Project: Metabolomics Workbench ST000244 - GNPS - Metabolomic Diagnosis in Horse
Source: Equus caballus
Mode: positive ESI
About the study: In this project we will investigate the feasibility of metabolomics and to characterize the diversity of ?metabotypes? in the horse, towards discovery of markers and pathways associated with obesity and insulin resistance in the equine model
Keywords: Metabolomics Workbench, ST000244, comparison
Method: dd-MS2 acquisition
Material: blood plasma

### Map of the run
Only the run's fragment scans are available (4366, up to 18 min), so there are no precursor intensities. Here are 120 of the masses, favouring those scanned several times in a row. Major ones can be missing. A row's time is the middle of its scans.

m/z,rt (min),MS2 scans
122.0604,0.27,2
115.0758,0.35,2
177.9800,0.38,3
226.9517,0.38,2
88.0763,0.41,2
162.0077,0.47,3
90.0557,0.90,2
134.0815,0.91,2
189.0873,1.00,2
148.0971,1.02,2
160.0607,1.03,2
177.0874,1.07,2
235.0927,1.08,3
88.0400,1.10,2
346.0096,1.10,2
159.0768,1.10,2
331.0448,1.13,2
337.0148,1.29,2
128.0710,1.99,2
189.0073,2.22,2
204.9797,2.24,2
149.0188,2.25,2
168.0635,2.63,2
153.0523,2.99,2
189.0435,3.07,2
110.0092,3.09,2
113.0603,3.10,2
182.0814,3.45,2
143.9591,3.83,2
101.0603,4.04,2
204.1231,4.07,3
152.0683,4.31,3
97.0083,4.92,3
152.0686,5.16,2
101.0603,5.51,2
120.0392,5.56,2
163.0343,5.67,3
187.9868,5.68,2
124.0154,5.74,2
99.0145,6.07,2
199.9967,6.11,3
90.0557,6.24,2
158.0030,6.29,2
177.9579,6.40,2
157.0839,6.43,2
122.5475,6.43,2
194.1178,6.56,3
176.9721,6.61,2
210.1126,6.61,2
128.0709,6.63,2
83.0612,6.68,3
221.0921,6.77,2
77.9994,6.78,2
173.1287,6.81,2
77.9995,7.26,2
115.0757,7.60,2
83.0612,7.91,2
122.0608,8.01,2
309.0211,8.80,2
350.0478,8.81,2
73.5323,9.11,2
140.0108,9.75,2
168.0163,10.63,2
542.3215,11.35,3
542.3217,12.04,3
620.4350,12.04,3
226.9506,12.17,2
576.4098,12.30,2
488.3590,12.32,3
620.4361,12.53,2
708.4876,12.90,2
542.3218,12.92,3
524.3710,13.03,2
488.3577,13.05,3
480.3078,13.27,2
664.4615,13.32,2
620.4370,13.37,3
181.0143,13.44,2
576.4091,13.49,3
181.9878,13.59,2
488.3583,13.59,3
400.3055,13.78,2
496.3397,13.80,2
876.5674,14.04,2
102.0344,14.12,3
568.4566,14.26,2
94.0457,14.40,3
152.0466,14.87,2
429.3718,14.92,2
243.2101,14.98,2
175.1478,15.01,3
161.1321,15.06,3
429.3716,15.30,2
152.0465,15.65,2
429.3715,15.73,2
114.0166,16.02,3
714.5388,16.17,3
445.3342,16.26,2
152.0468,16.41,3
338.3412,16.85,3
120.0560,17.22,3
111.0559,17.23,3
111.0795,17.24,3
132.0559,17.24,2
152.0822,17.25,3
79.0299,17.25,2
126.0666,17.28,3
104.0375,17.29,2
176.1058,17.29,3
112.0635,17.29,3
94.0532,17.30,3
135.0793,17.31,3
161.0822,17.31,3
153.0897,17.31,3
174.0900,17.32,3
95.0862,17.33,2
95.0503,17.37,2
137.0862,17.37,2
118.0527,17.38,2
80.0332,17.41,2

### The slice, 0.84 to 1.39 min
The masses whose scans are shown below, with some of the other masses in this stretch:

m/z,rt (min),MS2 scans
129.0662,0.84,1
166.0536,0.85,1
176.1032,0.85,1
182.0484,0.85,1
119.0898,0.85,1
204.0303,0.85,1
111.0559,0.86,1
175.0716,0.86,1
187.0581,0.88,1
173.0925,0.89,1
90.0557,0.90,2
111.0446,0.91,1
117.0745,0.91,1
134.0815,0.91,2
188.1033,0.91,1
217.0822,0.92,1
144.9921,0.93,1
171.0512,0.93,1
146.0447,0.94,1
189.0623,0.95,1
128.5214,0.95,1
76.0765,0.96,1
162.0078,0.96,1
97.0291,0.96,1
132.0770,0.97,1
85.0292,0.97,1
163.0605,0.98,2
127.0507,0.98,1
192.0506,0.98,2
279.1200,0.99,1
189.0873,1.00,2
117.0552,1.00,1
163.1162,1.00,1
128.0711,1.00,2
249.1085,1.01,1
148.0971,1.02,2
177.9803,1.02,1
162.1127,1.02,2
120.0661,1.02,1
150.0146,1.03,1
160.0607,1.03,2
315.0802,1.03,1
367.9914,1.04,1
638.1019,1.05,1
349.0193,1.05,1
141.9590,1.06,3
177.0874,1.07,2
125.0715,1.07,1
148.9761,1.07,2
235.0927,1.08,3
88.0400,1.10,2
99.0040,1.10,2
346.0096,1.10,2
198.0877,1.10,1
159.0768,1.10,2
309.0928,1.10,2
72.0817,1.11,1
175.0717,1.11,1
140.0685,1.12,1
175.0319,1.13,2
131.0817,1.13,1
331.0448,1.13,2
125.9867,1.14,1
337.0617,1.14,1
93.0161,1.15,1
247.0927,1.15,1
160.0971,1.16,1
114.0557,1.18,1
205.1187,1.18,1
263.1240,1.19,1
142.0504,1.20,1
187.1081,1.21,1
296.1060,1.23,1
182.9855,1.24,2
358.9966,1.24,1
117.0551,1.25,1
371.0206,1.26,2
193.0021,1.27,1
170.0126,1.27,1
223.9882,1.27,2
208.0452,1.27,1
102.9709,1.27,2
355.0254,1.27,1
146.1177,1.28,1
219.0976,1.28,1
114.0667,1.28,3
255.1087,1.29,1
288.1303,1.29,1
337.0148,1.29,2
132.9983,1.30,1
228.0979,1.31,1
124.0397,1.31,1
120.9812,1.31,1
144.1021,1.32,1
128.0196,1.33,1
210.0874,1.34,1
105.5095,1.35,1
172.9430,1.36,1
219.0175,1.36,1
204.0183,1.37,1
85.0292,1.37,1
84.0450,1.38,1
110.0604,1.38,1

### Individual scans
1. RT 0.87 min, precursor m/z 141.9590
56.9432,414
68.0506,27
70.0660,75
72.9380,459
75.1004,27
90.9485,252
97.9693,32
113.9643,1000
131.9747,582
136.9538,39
Reads as inorganic or metal-containing ion.

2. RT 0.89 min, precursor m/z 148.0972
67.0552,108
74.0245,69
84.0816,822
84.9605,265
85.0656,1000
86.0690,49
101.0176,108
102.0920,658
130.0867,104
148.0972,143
The ion is C6H14NO3+. Likely class: Carboxylic acids and derivatives.
Annotated peaks: 148.0972 = C6H14NO3+ precursor | 130.0867 = C6H12NO2+ | 102.0920 = C5H12NO+ | 85.0656 = C5H9O+ | 84.0816 = C5H10N+ | 74.0245 = C2H4NO2+ | 67.0552 = C5H7+

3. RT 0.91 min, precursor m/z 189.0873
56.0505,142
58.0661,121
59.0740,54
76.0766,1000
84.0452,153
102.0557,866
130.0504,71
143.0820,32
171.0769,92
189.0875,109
The ion is C7H13N2O4+.
Annotated peaks: 189.0875 = C7H13N2O4+ precursor | 171.0769 = C7H11N2O3+ | 130.0504 = C5H8NO3+ | 102.0557 = C4H8NO2+ | 84.0452 = C4H6NO+ | 76.0766 = C3H10NO+ | 58.0661 = C3H8N+ | 56.0505 = C3H6N+

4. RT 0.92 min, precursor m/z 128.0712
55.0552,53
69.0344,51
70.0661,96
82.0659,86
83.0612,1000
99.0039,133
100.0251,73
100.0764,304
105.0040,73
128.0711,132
The ion is C6H10NO2+. A better scan would help confirm this. Some main peaks are unassigned, so the spectrum may be mixed.

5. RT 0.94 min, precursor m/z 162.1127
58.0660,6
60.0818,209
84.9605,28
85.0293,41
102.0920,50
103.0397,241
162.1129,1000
The ion is C7H16NO3+.
Annotated peaks: 162.1129 = C7H16NO3+ precursor | 103.0397 = C4H7O3+ | 102.0920 = C5H12NO+ | 85.0293 = C4H5O2+ | 60.0818 = C3H10N+

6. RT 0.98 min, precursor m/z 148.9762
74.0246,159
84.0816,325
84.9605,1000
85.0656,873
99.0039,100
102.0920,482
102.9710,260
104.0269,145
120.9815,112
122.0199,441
Mass differences fit CO to 120.9815, CH2O2 to 102.9710, CH2O2 + H2O to 84.9605.

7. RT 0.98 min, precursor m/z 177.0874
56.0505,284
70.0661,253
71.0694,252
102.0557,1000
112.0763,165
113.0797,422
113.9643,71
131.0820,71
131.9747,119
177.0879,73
Ion C6H13N2O4+, likely [M+H]+ of C6H12N2O4; structure open. Likely class: Carboxylic acids and derivatives.
Annotated peaks: 177.0879 = C6H13N2O4+ precursor | 131.0820 = C5H11N2O2+ | 102.0557 = C4H8NO2+ | 70.0661 = C4H8N+ | 56.0505 = C3H6N+
Candidates for C6H12N2O4 [M+H]+, with the chance of each: Ethylenediaminediacetic acid, O=C(O)CNCCNCC(=O)O 0.46 | Glycyl-dl-threonine, CC(O)C(NC(=O)CN)C(=O)O 0.05 | 2-amino-4-(carboxymethylamino)butanoic acid, NC(CCNCC(=O)O)C(=O)O (in silico) 0.03 | other 0.46

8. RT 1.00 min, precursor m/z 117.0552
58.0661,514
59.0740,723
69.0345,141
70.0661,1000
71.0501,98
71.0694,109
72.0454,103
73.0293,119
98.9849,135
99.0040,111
Small ions: 73.0293 C3H5O2+, 72.0454 C3H6NO+, 71.0501 C4H7O+, 69.0345 C4H5O+.

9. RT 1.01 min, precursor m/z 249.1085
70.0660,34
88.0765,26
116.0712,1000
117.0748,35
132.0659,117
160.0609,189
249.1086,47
Ion C9H17N2O6+, likely [M+H]+ of C9H16N2O6; structure open. Likely class: Carboxylic acids and derivatives.
Annotated peaks: 249.1086 = C9H17N2O6+ precursor | 160.0609 = C6H10NO4+ | 132.0659 = C5H10NO3+ | 116.0712 = C5H10NO2+
Candidates for C9H16N2O6 [M+H]+, with the chance of each: 2-[2-[bis(carboxymethyl)amino]ethyl-methylamino]acetic acid, CN(CCN(CC(=O)O)CC(=O)O)CC(=O)O 0.49 | CC(NCCN(CC(=O)O)CC(=O)O)C(=O)O (in silico) 0.06 | other 0.45

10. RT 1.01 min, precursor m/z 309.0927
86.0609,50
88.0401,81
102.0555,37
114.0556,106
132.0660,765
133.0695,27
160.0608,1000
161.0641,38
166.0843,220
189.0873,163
Ion C10H17N2O9+, likely [M+H]+ of C10H16N2O9; structure open. Likely class: Carboxylic acids and derivatives.
Annotated peaks: 189.0873 = C7H13N2O4+ | 160.0608 = C6H10NO4+ | 132.0660 = C5H10NO3+ | 114.0556 = C5H8NO2+ | 88.0401 = C3H6NO2+ | 86.0609 = C4H8NO+
Candidates for C10H16N2O9 [M+H]+, with the chance of each: O=C(O)CN(CC[N+]([O-])(CC(=O)O)CC(=O)O)CC(=O)O (in silico) 0.18 | O=C(O)CN(CCN(CC(=O)O)C(O)C(=O)O)CC(=O)O 0.14 | other 0.68

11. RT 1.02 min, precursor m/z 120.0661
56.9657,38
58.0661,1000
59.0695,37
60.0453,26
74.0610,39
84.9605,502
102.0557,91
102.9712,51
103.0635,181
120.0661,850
The ion is C4H10NO3+.
Annotated peaks: 120.0661 = C4H10NO3+ precursor | 102.0557 = C4H8NO2+ | 58.0661 = C3H8N+
Candidates for C4H9NO3 [M+H]+, with the chance of each: 2-hydroxy-N,N-dimethyl-2-oxoethanamine oxide, C[N+](C)([O-])CC(=O)O (in silico) 0.07 | 2-[hydroxy(methyl)amino]propanoic acid, CC(C(=O)O)N(C)O (in silico) 0.04 | other 0.89

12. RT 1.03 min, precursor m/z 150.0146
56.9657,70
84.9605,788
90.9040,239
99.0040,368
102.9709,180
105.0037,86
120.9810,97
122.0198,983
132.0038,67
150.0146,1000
Reads as inorganic or metal-containing ion.

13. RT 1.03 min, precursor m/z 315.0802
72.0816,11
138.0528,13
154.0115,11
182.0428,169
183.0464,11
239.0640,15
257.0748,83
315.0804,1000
[M+Na]+ of EDTA (C10H16N2O8); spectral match. O=C(O)CN(CCN(CC(=O)O)CC(=O)O)CC(=O)O. Class: Carboxylic acids and derivatives.
Annotated peaks: 315.0804 = C10H16N2NaO8+ precursor | 257.0748 = C8H14N2NaO6+ | 239.0640 = C8H12N2NaO5+ | 182.0428 = C6H9NNaO4+ | 154.0115 = C4H5NNaO4+ | 138.0528 = C5H9NNaO2+ | 72.0816 = C4H10N+

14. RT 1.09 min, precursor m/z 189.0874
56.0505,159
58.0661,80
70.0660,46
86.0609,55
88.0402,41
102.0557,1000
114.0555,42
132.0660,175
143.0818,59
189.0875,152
The ion is C7H13N2O4+. Likely class: Carboxylic acids and derivatives. May be an in-source fragment.
Annotated peaks: 189.0875 = C7H13N2O4+ precursor | 143.0818 = C6H11N2O2+ | 132.0660 = C5H10NO3+ | 114.0555 = C5H8NO2+ | 102.0557 = C4H8NO2+ | 88.0402 = C3H6NO2+ | 86.0609 = C4H8NO+ | 70.0660 = C4H8N+ | 58.0661 = C3H8N+ | 56.0505 = C3H6N+

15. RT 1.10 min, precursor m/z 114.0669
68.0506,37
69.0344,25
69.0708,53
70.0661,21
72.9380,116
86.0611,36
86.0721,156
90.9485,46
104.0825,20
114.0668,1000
Ion C4H8N3O+, likely [M+H]+ of C4H7N3O; structure open.

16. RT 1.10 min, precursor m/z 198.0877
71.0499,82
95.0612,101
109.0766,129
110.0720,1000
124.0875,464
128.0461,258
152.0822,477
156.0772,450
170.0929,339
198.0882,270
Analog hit: C4:0 N-Acyl Histidine | CCCC(=O)NC(Cc1c[nH]cn1)C(=O)O | [M+H]+ | delta -28.0313 | -C2H4. So [M+H]+ of C8H11N3O3. The scaffold is a hypothesis.
Annotated peaks: 198.0882 = C8H12N3O3+ precursor | 156.0772 = C6H10N3O2+ | 152.0822 = C7H10N3O+ | 128.0461 = C4H6N3O2+ | 110.0720 = C5H8N3+ | 95.0612 = C5H7N2+ | 71.0499 = C4H7O+

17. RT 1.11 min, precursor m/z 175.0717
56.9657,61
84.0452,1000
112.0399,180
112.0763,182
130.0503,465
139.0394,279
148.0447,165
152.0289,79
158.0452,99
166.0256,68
The ion is C6H11N2O4+.
Annotated peaks: 158.0452 = C6H8NO4+ | 130.0503 = C5H8NO3+ | 112.0399 = C5H6NO2+ | 84.0452 = C4H6NO+

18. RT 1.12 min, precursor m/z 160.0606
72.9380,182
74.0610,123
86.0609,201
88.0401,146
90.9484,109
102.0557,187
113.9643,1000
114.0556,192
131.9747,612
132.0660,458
Elutes with scan 7, and the two masses fit one molecule, C6H12N2O4, as [M+H]+ there and [M+H-NH3]+ here. That would make the ion C6H10NO4+.

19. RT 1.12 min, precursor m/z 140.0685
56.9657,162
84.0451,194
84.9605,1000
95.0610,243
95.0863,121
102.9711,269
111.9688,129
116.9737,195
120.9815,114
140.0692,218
Small ions: 95.0610 C5H7N2+, 84.0451 C4H6NO+. Commonly read as 84.0451 (glutamate or glutamine fragment), though other structures fit.

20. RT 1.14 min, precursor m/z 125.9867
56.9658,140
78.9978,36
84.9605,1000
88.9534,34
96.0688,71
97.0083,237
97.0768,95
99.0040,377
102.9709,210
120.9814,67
Reads as inorganic or metal-containing ion.

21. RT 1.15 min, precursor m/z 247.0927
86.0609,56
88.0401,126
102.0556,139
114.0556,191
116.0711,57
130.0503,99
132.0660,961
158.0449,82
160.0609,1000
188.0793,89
The ion is C9H15N2O6+. Likely class: Carboxylic acids and derivatives.
Annotated peaks: 160.0609 = C6H10NO4+ | 158.0449 = C6H8NO4+ | 132.0660 = C5H10NO3+ | 130.0503 = C5H8NO3+ | 116.0711 = C5H10NO2+ | 114.0556 = C5H8NO2+ | 102.0556 = C4H8NO2+ | 88.0401 = C3H6NO2+ | 86.0609 = C4H8NO+
Candidates, with the chance of each: O=C(O)CN(CO)CCN(CC(=O)O)CC(=O)O as [M+H-H2O]+ 0.17 | C=[N+](CCN(CC(=O)O)CC(=O)O)CC(=O)O as [M]+ 0.06 | other 0.77

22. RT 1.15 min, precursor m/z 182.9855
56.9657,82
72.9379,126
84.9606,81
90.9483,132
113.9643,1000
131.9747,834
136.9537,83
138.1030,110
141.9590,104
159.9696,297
Reads as inorganic or metal-containing ion.

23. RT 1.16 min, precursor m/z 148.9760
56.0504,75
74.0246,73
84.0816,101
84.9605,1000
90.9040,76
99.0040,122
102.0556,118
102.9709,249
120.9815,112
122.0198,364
Reads as inorganic or metal-containing ion.

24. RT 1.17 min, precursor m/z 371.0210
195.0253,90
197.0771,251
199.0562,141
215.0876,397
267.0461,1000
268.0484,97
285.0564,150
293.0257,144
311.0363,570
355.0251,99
Ranked ion formulas (unconfirmed): C10H15N2O9S2+, score 0.15.

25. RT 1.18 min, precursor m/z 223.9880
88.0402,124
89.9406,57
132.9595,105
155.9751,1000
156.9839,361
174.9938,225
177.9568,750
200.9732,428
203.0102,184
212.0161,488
Reads as inorganic or metal-containing ion.

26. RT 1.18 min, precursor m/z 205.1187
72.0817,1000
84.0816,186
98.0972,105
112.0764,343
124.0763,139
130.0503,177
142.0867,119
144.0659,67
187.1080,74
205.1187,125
Ion C8H17N2O4+, likely [M+H]+ of C8H16N2O4; structure open.
Annotated peaks: 205.1187 = C8H17N2O4+ precursor | 187.1080 = C8H15N2O3+ | 144.0659 = C6H10NO3+ | 142.0867 = C7H12NO2+ | 130.0503 = C5H8NO3+ | 124.0763 = C7H10NO+ | 112.0764 = C6H10NO+ | 98.0972 = C6H12N+ | 84.0816 = C5H10N+ | 72.0817 = C4H10N+
Candidates for C8H16N2O4 [M+H]+, with the chance of each: NCCCNC(CCC(=O)O)C(=O)O 0.10 | 2-(4-aminobutylamino)butanedioic acid, NCCCCNC(CC(=O)O)C(=O)O 0.03 | other 0.87

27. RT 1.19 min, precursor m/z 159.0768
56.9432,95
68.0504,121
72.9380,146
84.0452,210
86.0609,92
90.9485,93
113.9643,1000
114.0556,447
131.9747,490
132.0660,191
This mass peaks at the same time as that of scan 7, and together they fit one molecule, C6H12N2O4, as [M+H]+ there and [M+H-H2O]+ here. So this ion is probably C6H11N2O3+.

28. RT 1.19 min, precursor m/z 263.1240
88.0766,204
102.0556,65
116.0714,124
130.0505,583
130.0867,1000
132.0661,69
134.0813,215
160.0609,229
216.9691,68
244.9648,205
Ion C10H19N2O6+, likely [M+H]+ of C10H18N2O6; structure open.
Annotated peaks: 160.0609 = C6H10NO4+ | 134.0813 = C5H12NO3+ | 132.0661 = C5H10NO3+ | 130.0867 = C6H12NO2+ | 130.0505 = C5H8NO3+ | 116.0714 = C5H10NO2+ | 102.0556 = C4H8NO2+ | 88.0766 = C4H10NO+

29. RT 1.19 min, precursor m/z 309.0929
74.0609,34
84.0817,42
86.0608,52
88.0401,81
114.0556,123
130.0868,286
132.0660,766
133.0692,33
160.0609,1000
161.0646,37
Ion C10H17N2O9+, likely [M+H]+ of C10H16N2O9; structure open. Likely class: Carboxylic acids and derivatives.
Annotated peaks: 160.0609 = C6H10NO4+ | 132.0660 = C5H10NO3+ | 130.0868 = C6H12NO2+ | 114.0556 = C5H8NO2+ | 88.0401 = C3H6NO2+ | 86.0608 = C4H8NO+ | 84.0817 = C5H10N+
Candidates for C10H16N2O9 [M+H]+, with the chance of each: O=C(O)CN(CC[N+]([O-])(CC(=O)O)CC(=O)O)CC(=O)O (in silico) 0.18 | O=C(O)CN(CCN(CC(=O)O)C(O)C(=O)O)CC(=O)O 0.14 | other 0.68

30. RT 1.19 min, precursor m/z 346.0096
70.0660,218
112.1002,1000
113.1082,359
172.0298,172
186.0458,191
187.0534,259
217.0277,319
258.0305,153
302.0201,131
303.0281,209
Mass differences fit CO2 to 302.0201. Small ions: 113.1082 C6H13N2+, 70.0660 C4H8N+. Commonly read as 70.0660 (proline immonium), though other structures fit.

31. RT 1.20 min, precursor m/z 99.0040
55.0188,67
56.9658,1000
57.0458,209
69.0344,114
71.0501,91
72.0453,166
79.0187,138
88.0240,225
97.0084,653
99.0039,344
Unknown.

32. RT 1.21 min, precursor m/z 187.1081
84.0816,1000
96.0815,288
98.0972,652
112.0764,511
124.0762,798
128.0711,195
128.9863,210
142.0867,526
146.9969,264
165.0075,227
Appears at about the same time as scan 26, and together they fit one molecule, C8H16N2O4, as [M+H]+ there and [M+H-H2O]+ here. So this ion is probably C8H15N2O3+.
Annotated peaks: 142.0867 = C7H12NO2+ | 128.0711 = C6H10NO2+ | 124.0762 = C7H10NO+ | 112.0764 = C6H10NO+ | 98.0972 = C6H12N+ | 96.0815 = C6H10N+ | 84.0816 = C5H10N+
Candidates, with the chance of each: CML - carboxymethyl lysine, NC(CCCCNCC(=O)O)C(=O)O as [M+H-H2O]+ 0.10 | 2-(3-amino-2-oxoazepan-1-yl)acetic acid, NC1CCCCN(CC(=O)O)C1=O as [M+H]+ 0.05 | N-(1-Carboxymethyl)-lysine, NCCCCC(NCC(=O)O)C(=O)O as [M+H-H2O]+ 0.03 | other 0.82

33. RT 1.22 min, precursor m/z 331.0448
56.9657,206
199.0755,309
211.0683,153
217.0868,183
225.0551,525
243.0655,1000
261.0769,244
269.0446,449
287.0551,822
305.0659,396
Mass differences fit CO2 to 287.0551.

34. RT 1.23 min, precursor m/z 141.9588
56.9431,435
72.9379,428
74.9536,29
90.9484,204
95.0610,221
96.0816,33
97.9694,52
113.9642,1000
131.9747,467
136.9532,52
Reads as inorganic or metal-containing ion.

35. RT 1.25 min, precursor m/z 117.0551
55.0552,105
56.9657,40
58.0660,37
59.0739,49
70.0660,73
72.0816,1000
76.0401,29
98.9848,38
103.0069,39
Best ion formula, uncertain: C5H9O3+. The call may need more than this one scan. Some main peaks are unassigned, so the spectrum may be mixed.

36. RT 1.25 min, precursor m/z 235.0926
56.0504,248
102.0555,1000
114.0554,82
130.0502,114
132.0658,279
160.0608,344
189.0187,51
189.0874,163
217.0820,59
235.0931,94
Likely Ethylenediaminetriacetic acid, O=C(O)CNCCN(CC(=O)O)CC(=O)O (C8H14N2O6, [M+H]+).
Annotated peaks: 235.0931 = C8H15N2O6+ precursor | 217.0820 = C8H13N2O5+ | 189.0874 = C7H13N2O4+ | 160.0608 = C6H10NO4+ (piece *CCN(CC(=O)O)CC(=O)O) | 132.0658 = C5H10NO3+ | 130.0502 = C5H8NO3+ | 114.0554 = C5H8NO2+ | 102.0555 = C4H8NO2+ (piece *CCNCC(=O)O) | 56.0504 = C3H6N+
Candidates for C8H14N2O6 [M+H]+, with the chance of each: Ethylenediaminetriacetic acid, O=C(O)CNCCN(CC(=O)O)CC(=O)O 0.70 | other 0.30

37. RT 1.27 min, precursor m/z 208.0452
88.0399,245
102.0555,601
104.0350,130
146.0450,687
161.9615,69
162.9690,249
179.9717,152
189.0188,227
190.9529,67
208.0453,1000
The ion is C6H10NO7+. Likely class: Carboxylic acids and derivatives.
Annotated peaks: 208.0453 = C6H10NO7+ precursor | 146.0450 = C5H8NO4+ | 104.0350 = C3H6NO3+ | 102.0555 = C4H8NO2+ | 88.0399 = C3H6NO2+
Candidates for C6H10NO7 [M]+, with the chance of each: tris(carboxymethyl)-hydroxyazanium, O=C(O)C[N+](O)(CC(=O)O)CC(=O)O 0.44 | other 0.56

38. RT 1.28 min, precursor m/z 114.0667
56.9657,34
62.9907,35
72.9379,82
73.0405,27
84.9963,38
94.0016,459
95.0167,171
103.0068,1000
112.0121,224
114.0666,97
Best ion formula, uncertain: C4H8N3O+. A better scan would help confirm this. Some main peaks are unassigned, so the spectrum may be mixed.

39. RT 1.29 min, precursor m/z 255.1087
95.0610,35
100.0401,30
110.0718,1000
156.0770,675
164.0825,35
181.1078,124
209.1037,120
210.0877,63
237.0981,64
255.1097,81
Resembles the [M+H]+ spectrum of Ser-His (NC(CO)C(=O)NC(Cc1cnc[nH]1)C(=O)O, m/z 243.1088); the precursor differs by +C. Ion C10H15N4O4+, neutral C10H14N4O4. The link is tentative.
Annotated peaks: 255.1097 = C10H15N4O4+ precursor | 237.0981 = C10H13N4O3+ | 209.1037 = C9H13N4O2+ | 164.0825 = C8H10N3O+ | 156.0770 = C6H10N3O2+ | 110.0718 = C5H8N3+ | 95.0610 = C5H7N2+

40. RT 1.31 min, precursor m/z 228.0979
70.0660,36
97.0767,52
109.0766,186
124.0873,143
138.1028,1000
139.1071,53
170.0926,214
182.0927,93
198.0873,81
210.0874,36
Ion C9H14N3O4+, likely [M+H]+ of C9H13N3O4; structure open. Likely class: Carboxylic acids and derivatives.
Annotated peaks: 198.0873 = C8H12N3O3+ | 182.0927 = C8H12N3O2+ | 170.0926 = C7H12N3O2+ | 138.1028 = C7H12N3+ | 124.0873 = C6H10N3+ | 109.0766 = C6H9N2+ | 97.0767 = C5H9N2+
Candidates for C9H13N3O4 [M+H]+, with the chance of each: Cn1cnc(CC(NC2OCO2)C(=O)O)c1 0.07 | Cn1cncc1CC(NC(=O)CO)C(=O)O (in silico) 0.04 | Cn1cnc(CC(NC(=O)CO)C(=O)O)c1 (in silico) 0.03 | other 0.86

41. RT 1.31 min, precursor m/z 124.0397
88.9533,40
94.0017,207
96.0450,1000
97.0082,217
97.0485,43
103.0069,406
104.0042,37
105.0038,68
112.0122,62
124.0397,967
The ion is C6H6NO2+.
Annotated peaks: 124.0397 = C6H6NO2+ precursor | 96.0450 = C5H6NO+

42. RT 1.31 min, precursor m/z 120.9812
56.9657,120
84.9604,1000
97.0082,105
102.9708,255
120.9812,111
Reads as inorganic or metal-containing ion.

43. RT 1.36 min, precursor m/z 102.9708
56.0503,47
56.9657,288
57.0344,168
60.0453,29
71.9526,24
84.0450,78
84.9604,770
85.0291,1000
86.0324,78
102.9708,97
Mass differences fit H2O to 84.9604, CH2O2 to 56.9657.

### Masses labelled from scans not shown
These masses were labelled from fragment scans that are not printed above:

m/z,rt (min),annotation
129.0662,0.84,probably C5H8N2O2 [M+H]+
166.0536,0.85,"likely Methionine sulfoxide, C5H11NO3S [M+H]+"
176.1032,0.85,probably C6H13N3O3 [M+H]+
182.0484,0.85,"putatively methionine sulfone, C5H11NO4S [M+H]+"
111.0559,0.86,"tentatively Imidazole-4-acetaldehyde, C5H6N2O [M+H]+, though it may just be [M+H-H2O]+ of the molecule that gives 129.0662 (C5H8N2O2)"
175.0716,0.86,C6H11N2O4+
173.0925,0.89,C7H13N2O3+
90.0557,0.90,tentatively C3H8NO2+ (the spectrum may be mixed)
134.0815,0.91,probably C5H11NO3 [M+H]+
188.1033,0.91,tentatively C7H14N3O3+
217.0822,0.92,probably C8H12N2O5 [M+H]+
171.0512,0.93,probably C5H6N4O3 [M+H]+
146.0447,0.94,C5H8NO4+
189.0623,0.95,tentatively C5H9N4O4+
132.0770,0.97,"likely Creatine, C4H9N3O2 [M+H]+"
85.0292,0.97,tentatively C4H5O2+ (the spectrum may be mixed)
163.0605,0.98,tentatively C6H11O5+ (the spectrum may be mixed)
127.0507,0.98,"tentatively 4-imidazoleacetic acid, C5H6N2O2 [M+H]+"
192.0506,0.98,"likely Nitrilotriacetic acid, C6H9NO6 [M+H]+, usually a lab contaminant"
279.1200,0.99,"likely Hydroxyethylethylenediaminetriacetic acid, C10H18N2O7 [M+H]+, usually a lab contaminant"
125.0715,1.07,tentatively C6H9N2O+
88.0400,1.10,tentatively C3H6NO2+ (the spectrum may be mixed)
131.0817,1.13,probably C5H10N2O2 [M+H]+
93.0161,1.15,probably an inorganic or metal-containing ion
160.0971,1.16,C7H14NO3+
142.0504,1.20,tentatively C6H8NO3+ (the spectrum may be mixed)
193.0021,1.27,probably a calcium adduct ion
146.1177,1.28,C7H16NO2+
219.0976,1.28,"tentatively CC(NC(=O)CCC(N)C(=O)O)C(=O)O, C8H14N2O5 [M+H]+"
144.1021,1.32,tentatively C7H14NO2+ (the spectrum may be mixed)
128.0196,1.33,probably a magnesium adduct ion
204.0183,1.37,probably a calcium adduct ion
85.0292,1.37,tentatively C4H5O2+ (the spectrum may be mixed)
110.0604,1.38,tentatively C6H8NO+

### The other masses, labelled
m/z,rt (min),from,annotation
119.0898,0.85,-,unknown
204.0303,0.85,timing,probably [M+Na]+ of the molecule that gives 182.0484 (putatively methionine sulfone)
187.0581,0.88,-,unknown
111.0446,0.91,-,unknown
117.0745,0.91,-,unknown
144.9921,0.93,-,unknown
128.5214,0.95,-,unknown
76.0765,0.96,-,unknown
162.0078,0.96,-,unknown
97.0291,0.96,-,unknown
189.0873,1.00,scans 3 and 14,C7H13N2O4+
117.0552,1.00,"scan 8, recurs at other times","unknown (perhaps background, or a peak's tail)"
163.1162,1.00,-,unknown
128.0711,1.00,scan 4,probably C6H10NO2+ (the spectrum may be mixed)
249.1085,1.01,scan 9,probably C9H16N2O6 [M+H]+
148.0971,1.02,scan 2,C6H14NO3+
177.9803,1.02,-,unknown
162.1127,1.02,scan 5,C7H16NO3+
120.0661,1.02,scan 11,C4H10NO3+
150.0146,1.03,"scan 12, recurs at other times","probably an inorganic or metal-containing ion (perhaps background, or a peak's tail)"
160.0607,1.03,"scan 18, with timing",probably [M+H-NH3]+ of the molecule that gives 177.0874 (C6H12N2O4)
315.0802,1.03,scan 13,"putatively EDTA, C10H16N2O8 [M+Na]+, usually a lab contaminant"
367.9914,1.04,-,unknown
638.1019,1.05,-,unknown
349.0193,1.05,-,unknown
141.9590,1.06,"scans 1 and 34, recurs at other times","probably an inorganic or metal-containing ion (perhaps background, or a peak's tail)"
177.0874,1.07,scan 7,probably C6H12N2O4 [M+H]+
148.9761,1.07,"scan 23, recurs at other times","probably an inorganic or metal-containing ion (perhaps background, or a peak's tail)"
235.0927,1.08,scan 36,"likely Ethylenediaminetriacetic acid, C8H14N2O6 [M+H]+"
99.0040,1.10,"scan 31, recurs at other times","unknown (perhaps background, or a peak's tail)"
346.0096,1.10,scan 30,unknown
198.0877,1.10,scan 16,probably C8H11N3O3 [M+H]+
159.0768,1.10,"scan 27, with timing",probably [M+H-H2O]+ of the molecule that gives 177.0874 (C6H12N2O4)
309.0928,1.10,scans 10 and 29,probably C10H16N2O9 [M+H]+
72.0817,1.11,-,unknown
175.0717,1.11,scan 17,C6H11N2O4+
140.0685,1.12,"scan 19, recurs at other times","unknown (perhaps background, or a peak's tail)"
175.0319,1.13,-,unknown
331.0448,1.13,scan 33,unknown
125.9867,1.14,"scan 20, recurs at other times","probably an inorganic or metal-containing ion (perhaps background, or a peak's tail)"
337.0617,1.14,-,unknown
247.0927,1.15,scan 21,C9H15N2O6+
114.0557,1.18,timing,probably [M+H-NH3]+ of the molecule that gives 131.0817 (C5H10N2O2)
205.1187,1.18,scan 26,probably C8H16N2O4 [M+H]+
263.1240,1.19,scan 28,probably C10H18N2O6 [M+H]+
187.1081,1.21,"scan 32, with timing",probably [M+H-H2O]+ of the molecule that gives 205.1187 (C8H16N2O4)
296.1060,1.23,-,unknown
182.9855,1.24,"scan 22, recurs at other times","probably an inorganic or metal-containing ion (perhaps background, or a peak's tail)"
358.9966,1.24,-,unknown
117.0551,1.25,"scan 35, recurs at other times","tentatively C5H9O3+ (the spectrum may be mixed) (perhaps background, or a peak's tail)"
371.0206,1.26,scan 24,unknown
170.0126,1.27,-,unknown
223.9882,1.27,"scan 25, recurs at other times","probably an inorganic or metal-containing ion (perhaps background, or a peak's tail)"
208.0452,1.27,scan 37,C6H10NO7+
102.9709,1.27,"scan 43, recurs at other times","unknown (perhaps background, or a peak's tail)"
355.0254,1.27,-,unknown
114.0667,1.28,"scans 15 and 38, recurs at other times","probably C4H7N3O [M+H]+ (perhaps background, or a peak's tail)"
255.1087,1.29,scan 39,probably C10H14N4O4 [M+H]+
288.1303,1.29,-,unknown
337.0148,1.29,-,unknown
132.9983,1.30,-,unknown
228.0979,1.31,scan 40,probably C9H13N3O4 [M+H]+
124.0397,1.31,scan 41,C6H6NO2+
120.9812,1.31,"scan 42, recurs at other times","probably an inorganic or metal-containing ion (perhaps background, or a peak's tail)"
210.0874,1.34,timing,probably [M+H-H2O]+ of the molecule that gives 228.0979 (C9H13N3O4)
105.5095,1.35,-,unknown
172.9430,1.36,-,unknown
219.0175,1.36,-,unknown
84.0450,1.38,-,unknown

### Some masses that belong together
- At 0.85 min, 2 masses probably come from one molecule, putatively methionine sulfone (C5H11NO4S): 182.0484 [M+H]+ and 204.0303 [M+Na]+.
- At 1.07 min, 3 masses probably come from one molecule, C6H12N2O4: 177.0874 [M+H]+, 159.0768 [M+H-H2O]+ and 160.0607 [M+H-NH3]+.
- At 1.13 min, 2 masses probably come from one molecule, C5H10N2O2: 131.0817 [M+H]+ and 114.0557 [M+H-NH3]+.
- At 1.18 min, 2 masses probably come from one molecule, C8H16N2O4: 205.1187 [M+H]+ and 187.1081 [M+H-H2O]+.
- At 1.31 min, 2 masses probably come from one molecule, C9H13N3O4: 228.0979 [M+H]+ and 210.0874 [M+H-H2O]+.